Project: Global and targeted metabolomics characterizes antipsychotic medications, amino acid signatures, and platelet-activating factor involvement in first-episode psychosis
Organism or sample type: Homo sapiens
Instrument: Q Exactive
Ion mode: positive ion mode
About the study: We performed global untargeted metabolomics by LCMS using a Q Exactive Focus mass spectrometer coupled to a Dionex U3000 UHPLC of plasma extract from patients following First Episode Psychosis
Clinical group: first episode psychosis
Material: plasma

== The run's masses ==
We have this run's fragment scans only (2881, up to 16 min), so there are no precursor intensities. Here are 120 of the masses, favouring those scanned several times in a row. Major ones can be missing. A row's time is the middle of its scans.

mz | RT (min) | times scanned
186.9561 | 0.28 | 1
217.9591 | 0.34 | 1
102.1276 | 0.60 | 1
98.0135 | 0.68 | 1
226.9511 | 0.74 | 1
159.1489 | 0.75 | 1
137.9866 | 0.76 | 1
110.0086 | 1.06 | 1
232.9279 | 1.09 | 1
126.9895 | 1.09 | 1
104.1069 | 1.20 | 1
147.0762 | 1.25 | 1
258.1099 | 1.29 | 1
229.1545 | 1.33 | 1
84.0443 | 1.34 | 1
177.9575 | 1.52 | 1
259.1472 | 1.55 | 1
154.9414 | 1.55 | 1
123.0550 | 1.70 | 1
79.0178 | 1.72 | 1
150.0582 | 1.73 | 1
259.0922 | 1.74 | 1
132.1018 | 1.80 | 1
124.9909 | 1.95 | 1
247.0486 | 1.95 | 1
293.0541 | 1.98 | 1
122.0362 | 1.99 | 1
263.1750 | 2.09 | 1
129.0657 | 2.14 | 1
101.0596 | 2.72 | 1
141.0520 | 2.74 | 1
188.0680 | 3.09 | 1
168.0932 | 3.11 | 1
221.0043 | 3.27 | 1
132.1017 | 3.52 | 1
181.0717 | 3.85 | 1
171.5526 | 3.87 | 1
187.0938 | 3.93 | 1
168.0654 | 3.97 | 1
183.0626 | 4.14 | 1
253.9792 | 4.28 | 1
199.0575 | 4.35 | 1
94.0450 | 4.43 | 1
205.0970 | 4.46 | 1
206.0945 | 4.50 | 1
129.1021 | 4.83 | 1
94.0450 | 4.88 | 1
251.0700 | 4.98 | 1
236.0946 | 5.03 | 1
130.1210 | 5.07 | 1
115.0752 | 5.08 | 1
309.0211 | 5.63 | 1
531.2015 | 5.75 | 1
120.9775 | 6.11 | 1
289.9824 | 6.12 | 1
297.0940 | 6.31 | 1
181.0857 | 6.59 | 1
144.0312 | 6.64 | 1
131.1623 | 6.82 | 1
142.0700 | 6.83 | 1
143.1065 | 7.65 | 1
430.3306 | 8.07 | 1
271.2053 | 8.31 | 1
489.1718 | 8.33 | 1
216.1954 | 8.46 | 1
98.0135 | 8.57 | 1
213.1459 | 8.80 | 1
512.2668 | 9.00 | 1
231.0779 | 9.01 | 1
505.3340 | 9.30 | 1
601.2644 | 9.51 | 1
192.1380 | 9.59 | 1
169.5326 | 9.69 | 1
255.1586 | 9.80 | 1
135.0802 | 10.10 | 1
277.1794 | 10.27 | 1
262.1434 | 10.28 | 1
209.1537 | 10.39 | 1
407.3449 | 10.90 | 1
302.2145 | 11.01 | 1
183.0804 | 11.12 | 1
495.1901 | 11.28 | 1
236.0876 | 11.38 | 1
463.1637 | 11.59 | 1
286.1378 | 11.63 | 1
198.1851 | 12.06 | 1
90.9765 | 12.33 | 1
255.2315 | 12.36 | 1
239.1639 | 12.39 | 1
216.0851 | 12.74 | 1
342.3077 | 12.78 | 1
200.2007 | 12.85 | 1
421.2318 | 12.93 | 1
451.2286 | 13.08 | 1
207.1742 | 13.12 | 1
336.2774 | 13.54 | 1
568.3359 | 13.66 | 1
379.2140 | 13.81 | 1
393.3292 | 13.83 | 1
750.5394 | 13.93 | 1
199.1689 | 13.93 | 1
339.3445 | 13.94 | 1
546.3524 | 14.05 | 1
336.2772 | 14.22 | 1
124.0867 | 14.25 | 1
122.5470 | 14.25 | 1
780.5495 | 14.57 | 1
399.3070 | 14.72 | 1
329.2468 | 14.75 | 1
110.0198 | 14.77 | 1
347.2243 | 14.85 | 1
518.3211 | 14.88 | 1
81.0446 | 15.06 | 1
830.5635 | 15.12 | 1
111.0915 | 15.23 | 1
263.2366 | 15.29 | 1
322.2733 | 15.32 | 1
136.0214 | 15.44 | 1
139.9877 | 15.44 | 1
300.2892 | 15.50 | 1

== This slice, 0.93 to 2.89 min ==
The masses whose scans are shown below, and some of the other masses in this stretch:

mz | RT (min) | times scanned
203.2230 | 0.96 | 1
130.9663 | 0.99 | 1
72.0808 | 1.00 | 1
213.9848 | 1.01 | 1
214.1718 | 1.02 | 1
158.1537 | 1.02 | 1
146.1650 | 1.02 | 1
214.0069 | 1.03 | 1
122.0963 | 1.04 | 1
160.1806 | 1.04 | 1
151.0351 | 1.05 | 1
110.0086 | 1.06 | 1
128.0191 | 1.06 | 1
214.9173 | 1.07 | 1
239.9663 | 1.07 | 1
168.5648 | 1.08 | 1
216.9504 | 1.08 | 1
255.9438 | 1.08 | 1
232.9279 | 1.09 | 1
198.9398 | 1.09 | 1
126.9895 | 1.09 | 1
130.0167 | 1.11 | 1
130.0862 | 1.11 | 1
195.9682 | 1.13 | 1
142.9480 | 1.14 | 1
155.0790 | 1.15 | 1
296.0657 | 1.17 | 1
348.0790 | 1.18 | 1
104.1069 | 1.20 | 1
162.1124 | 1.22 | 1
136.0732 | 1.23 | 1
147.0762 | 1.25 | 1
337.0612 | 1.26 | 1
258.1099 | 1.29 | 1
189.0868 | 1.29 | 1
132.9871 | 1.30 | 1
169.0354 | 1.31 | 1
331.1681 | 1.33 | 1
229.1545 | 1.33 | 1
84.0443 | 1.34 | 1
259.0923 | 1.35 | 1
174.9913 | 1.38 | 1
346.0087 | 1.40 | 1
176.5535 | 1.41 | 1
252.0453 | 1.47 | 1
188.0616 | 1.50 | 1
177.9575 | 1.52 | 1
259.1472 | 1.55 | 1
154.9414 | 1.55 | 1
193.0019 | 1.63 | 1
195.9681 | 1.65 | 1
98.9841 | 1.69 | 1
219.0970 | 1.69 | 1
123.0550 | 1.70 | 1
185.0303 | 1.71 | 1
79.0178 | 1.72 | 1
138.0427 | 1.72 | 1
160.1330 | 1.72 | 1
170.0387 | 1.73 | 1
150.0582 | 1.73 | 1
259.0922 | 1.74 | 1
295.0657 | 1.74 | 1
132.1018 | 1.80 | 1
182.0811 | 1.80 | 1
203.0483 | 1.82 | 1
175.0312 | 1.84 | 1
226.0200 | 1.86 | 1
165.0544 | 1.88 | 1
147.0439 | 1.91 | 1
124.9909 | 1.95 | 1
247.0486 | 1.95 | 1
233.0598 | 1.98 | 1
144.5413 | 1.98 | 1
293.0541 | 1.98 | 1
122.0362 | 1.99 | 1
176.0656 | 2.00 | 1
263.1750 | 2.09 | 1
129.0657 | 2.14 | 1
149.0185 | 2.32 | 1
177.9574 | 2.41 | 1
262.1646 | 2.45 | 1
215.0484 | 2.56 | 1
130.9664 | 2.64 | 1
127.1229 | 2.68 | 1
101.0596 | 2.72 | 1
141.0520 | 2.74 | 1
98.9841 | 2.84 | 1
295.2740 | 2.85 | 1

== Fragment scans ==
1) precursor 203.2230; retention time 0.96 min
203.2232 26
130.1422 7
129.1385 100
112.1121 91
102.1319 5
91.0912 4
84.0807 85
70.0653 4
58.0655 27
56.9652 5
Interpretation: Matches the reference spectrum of Spermine. Formula C10H26N4, ion [M+H]+, structure NCCCNCCCCNCCCN. Class: Organic nitrogen compounds > Organonitrogen compounds.
Fragment ions: 203.2232 C10H27N4+ precursor; 129.1385 C7H17N2+ (loss of C3H10N2); 84.0807 C5H10N+; 70.0653 C4H8N+; 58.0655 C3H8N+

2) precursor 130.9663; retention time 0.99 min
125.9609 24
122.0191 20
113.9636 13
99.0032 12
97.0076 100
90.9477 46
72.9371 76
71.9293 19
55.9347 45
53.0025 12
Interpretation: Likely inorganic or metal-containing ion.

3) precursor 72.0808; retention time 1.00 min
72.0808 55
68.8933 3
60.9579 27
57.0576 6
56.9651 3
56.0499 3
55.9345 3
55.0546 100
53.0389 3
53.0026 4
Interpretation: Ion formula C4H10N+; adduct and structure open.
Fragment ions: 72.0808 C4H10N+ precursor; 55.0546 C4H7+ (loss of NH3)

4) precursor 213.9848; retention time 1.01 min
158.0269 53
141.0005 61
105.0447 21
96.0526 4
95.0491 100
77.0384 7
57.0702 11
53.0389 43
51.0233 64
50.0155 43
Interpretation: Formula: undetermined. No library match.

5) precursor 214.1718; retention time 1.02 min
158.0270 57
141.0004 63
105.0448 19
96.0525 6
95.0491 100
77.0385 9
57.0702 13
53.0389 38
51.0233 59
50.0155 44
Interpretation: Formula: undetermined. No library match.

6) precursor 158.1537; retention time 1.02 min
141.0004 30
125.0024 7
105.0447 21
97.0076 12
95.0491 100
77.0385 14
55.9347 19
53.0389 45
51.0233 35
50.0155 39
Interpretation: Best ion formula, uncertain: C9H20NO+. This spectrum alone may not be enough to confirm it. Much of the strong signal is not assigned to this ion.

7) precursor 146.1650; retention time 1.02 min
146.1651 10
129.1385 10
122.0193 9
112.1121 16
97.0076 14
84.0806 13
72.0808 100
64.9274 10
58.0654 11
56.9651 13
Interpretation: [M+H]+ of C7H19N3: spermidine, NCCCCNCCCN. Class: Organonitrogen compounds.
Fragment ions: 146.1651 C7H20N3+ precursor; 129.1385 C7H17N2+ (loss of NH3); 72.0808 C4H10N+ (loss of C3H10N2); 58.0654 C3H8N+ (loss of C4H12N2)
Structure candidates for C7H19N3 [M+H]+, most likely first: spermidine, NCCCCNCCCN (90%); other (10%)

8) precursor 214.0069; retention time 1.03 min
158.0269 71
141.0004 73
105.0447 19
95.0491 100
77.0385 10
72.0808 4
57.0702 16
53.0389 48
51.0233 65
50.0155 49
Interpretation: Formula: undetermined. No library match.

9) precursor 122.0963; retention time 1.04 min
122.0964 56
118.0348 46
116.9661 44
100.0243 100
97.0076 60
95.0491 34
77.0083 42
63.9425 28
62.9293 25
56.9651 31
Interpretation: Best ion formula, uncertain: C8H12N+. Much of the strong signal is not assigned to this ion.

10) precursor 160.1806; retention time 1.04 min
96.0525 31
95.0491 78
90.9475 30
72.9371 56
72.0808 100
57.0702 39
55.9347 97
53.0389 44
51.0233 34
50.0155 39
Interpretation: Best ion formula, uncertain: C8H22N3+. Much of the strong signal is not assigned to this ion.

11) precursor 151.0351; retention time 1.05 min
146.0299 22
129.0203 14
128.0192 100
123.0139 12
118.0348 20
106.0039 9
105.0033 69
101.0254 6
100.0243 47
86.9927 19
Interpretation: Reads as magnesium adduct ion (MgC5H7N2O2+).

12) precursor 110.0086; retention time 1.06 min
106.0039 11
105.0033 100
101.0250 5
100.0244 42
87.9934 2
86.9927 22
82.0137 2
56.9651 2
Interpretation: Reads as magnesium adduct ion (MgC3H4NO2+).

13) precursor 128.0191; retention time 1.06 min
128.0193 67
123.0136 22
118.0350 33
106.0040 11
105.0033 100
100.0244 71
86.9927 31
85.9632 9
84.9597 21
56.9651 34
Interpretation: Reads as magnesium adduct ion (MgC3H6NO3+).

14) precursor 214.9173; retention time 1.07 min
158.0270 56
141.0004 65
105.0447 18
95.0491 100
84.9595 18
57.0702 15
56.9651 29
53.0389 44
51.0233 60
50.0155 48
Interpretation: Formula: undetermined. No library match.

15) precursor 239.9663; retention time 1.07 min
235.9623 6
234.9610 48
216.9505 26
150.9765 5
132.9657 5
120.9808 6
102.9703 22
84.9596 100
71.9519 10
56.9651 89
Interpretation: Likely inorganic or metal-containing ion.

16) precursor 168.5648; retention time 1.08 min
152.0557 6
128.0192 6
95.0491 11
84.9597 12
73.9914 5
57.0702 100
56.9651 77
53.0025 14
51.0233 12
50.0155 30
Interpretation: Formula: undetermined. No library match.

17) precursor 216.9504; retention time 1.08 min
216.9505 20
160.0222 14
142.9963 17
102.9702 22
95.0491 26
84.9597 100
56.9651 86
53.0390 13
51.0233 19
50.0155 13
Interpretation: Formula: undetermined. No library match.

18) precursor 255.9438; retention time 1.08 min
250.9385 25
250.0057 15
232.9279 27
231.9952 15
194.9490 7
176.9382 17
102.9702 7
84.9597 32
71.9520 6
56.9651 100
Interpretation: Likely inorganic or metal-containing ion.

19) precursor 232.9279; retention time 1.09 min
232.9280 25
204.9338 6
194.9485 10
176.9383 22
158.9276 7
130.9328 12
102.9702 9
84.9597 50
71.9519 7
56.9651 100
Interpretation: Likely inorganic or metal-containing ion.

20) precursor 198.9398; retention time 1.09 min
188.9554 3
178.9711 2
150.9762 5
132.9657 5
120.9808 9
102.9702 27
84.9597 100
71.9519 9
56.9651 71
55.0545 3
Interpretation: Likely inorganic or metal-containing ion.

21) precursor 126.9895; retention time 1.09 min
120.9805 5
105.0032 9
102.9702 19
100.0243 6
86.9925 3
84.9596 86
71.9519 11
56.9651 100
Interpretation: Likely inorganic or metal-containing ion.

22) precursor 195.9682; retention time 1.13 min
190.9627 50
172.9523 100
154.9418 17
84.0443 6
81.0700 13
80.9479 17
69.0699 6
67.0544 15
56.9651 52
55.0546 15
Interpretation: Likely inorganic or metal-containing ion.

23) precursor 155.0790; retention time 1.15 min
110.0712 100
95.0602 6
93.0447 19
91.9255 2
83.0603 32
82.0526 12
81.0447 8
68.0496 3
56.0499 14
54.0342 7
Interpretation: Best ion formula, uncertain: C5H12N2NaO2+. This ion alone may not settle the call.

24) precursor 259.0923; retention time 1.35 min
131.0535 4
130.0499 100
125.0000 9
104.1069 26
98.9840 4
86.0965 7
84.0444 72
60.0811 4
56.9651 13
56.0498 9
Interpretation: Ion formula C10H15N2O6+; adduct and structure open. Class: Carboxylic acids and derivatives.
Fragment ions: 130.0499 C5H8NO3+; 86.0965 C5H12N+; 84.0444 C4H6NO+; 56.0498 C3H6N+

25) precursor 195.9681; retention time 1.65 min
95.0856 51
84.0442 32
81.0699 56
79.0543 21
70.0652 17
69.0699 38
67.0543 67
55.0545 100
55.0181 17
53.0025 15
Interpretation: Formula: undetermined. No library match.

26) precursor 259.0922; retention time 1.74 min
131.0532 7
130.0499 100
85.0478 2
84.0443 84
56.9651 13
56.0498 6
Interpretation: Ion formula C10H15N2O6+; adduct and structure open. Class: Carboxylic acids and derivatives.
Fragment ions: 130.0499 C5H8NO3+; 84.0443 C4H6NO+; 56.0498 C3H6N+

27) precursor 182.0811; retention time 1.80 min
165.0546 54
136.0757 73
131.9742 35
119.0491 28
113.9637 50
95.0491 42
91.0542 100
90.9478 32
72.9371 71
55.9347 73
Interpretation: Ion formula C9H12NO3+; adduct and structure open. Class: Carboxylic acids and derivatives.
Fragment ions: 165.0546 C9H9O3+ (loss of NH3); 136.0757 C8H10NO+ (loss of CH2O2); 119.0491 C8H7O+ (loss of CH5NO2); 95.0491 C6H7O+ (loss of C3H5NO2); 91.0542 C7H7+ (loss of C2H5NO3)
Structure candidates for C9H11NO3 [M+H]+, most likely first: Tyrosine, NC(Cc1ccc(O)cc1)C(=O)O (28%); o-Tyrosine, NC(Cc1ccccc1O)C(=O)O (5%); 3-Hydroxyphenylalanine, NC(Cc1cccc(O)c1)C(=O)O (4%); other (63%)

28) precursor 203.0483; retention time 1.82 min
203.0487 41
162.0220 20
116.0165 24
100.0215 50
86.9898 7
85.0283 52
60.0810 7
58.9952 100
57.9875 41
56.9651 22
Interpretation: Ion formula C7H11N2O3S+; adduct and structure open. Class: Carboxylic acids and derivatives.
Fragment ions: 203.0487 C7H11N2O3S+ precursor; 162.0220 C5H8NO3S+ (loss of C2H3N); 116.0165 C4H6NOS+ (loss of C3H5NO2); 100.0215 C4H6NS+; 86.9898 C3H3OS+; 85.0283 C4H5O2+; 58.9952 C2H3S+

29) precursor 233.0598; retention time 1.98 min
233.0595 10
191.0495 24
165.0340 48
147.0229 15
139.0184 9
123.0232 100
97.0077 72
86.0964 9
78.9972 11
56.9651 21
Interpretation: Mass differences fit C2H2O to 191.0495. Fragments with one fitting formula: 86.0964 C5H12N+. Formula: undetermined. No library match.

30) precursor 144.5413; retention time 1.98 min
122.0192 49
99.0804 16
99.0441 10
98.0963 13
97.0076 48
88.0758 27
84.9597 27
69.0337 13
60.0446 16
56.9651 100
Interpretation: Formula: undetermined. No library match.

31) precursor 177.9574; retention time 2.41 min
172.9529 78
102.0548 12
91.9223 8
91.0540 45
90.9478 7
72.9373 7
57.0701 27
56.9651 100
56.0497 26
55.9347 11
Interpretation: Likely inorganic or metal-containing ion.

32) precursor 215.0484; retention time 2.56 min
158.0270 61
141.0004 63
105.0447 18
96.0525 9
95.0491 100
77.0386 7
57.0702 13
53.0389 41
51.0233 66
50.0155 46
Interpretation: C8H11N2O3S+; most likely C8H10N2O3S as [M+H]+. No structure assigned. Class: Benzene and substituted derivatives.
Fragment ions: 158.0270 C6H8NO2S+ (loss of C2H3NO); 141.0004 C6H5O2S+ (loss of C2H6N2O); 105.0447 C6H5N2+; 95.0491 C6H7O+; 77.0386 C6H5+; 57.0702 C4H9+; 53.0389 C4H5+; 51.0233 C4H3+; 50.0155 C4H2+•
Structure candidates for C8H10N2O3S [M+H]+, most likely first: 1-(benzenesulfonyl)-3-methylurea, CNC(=O)NS(=O)(=O)c1ccccc1 (48%); other (52%)

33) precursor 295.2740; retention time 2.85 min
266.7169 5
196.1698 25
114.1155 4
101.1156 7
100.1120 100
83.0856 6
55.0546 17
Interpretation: Ion formula C18H35N2O+; adduct and structure open.
Fragment ions: 196.1698 C12H22NO+ (loss of C6H13N); 100.1120 C6H14N+; 83.0856 C6H11+; 55.0546 C4H7+

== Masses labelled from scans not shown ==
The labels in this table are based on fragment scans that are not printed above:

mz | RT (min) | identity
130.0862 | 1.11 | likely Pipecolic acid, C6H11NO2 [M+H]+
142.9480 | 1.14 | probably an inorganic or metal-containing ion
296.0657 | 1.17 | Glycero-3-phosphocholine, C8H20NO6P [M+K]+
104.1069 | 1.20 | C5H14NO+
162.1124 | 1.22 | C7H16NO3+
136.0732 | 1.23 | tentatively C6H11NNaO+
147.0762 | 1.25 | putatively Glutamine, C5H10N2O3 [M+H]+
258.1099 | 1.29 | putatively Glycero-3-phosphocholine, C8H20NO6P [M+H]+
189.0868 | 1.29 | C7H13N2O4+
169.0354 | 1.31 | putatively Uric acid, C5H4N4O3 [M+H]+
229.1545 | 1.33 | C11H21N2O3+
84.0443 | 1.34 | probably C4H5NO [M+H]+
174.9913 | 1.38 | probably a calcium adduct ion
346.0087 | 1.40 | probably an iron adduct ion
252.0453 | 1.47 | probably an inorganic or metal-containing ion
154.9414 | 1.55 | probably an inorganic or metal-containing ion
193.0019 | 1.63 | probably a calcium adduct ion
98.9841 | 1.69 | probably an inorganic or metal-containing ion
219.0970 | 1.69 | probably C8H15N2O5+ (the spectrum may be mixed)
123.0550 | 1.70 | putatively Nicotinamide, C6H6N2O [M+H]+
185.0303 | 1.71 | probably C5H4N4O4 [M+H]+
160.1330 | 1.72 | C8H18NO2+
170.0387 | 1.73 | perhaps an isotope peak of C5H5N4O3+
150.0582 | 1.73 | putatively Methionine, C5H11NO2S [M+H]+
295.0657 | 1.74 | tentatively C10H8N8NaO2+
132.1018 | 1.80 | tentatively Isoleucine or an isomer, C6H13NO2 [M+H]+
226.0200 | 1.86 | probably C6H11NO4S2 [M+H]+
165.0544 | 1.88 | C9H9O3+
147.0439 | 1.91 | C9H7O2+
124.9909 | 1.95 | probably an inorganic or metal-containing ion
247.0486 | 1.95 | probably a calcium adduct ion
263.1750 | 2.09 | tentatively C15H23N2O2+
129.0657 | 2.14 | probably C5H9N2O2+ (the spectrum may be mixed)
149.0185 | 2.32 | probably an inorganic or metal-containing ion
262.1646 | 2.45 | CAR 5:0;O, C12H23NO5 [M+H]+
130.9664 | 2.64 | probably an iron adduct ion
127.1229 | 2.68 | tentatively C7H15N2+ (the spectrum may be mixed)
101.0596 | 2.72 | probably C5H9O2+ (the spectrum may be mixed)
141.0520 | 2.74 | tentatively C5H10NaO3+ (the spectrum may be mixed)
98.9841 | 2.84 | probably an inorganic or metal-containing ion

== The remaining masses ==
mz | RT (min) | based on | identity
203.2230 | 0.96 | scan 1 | putatively Spermine, C10H26N4 [M+H]+
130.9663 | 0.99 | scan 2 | probably an inorganic or metal-containing ion
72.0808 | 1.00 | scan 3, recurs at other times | C4H10N+ (perhaps background, or a peak's tail)
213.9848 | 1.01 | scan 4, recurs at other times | unlabelled (perhaps background, or a peak's tail)
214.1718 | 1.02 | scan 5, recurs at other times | unlabelled (perhaps background, or a peak's tail)
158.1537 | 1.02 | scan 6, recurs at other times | tentatively C9H20NO+ (the spectrum may be mixed) (perhaps background, or a peak's tail)
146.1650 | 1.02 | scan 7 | spermidine, C7H19N3 [M+H]+
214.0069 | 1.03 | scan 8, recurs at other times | unlabelled (perhaps background, or a peak's tail)
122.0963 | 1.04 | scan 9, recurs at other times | tentatively C8H12N+ (the spectrum may be mixed) (perhaps background, or a peak's tail)
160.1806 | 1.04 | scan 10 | tentatively C8H22N3+ (the spectrum may be mixed)
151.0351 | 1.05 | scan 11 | probably a magnesium adduct ion
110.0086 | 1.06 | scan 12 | probably a magnesium adduct ion
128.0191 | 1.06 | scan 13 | probably a magnesium adduct ion
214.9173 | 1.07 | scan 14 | unlabelled
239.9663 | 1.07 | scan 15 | probably an inorganic or metal-containing ion
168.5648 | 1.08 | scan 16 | unlabelled
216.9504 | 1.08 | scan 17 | unlabelled
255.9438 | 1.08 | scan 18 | probably an inorganic or metal-containing ion
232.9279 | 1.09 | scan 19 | probably an inorganic or metal-containing ion
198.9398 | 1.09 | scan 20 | probably an inorganic or metal-containing ion
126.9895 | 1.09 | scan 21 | probably an inorganic or metal-containing ion
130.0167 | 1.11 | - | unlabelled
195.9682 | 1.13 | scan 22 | probably an inorganic or metal-containing ion
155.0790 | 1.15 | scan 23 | tentatively C5H12N2NaO2+
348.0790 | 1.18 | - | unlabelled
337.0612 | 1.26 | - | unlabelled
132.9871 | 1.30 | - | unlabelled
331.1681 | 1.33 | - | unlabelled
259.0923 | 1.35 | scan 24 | C10H15N2O6+
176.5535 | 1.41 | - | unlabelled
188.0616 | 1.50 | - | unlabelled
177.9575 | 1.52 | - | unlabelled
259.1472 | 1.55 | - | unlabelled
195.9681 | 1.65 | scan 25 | unlabelled
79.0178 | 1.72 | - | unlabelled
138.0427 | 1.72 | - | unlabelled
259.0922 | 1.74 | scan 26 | C10H15N2O6+
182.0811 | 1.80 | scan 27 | C9H12NO3+
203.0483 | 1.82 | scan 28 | C7H11N2O3S+
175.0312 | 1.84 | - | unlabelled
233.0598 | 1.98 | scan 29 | unlabelled
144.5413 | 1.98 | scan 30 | unlabelled
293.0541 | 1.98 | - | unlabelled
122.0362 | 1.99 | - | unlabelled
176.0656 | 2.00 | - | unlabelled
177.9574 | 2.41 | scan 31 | probably an inorganic or metal-containing ion
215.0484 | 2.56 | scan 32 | probably C8H10N2O3S [M+H]+
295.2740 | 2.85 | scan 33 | C18H35N2O+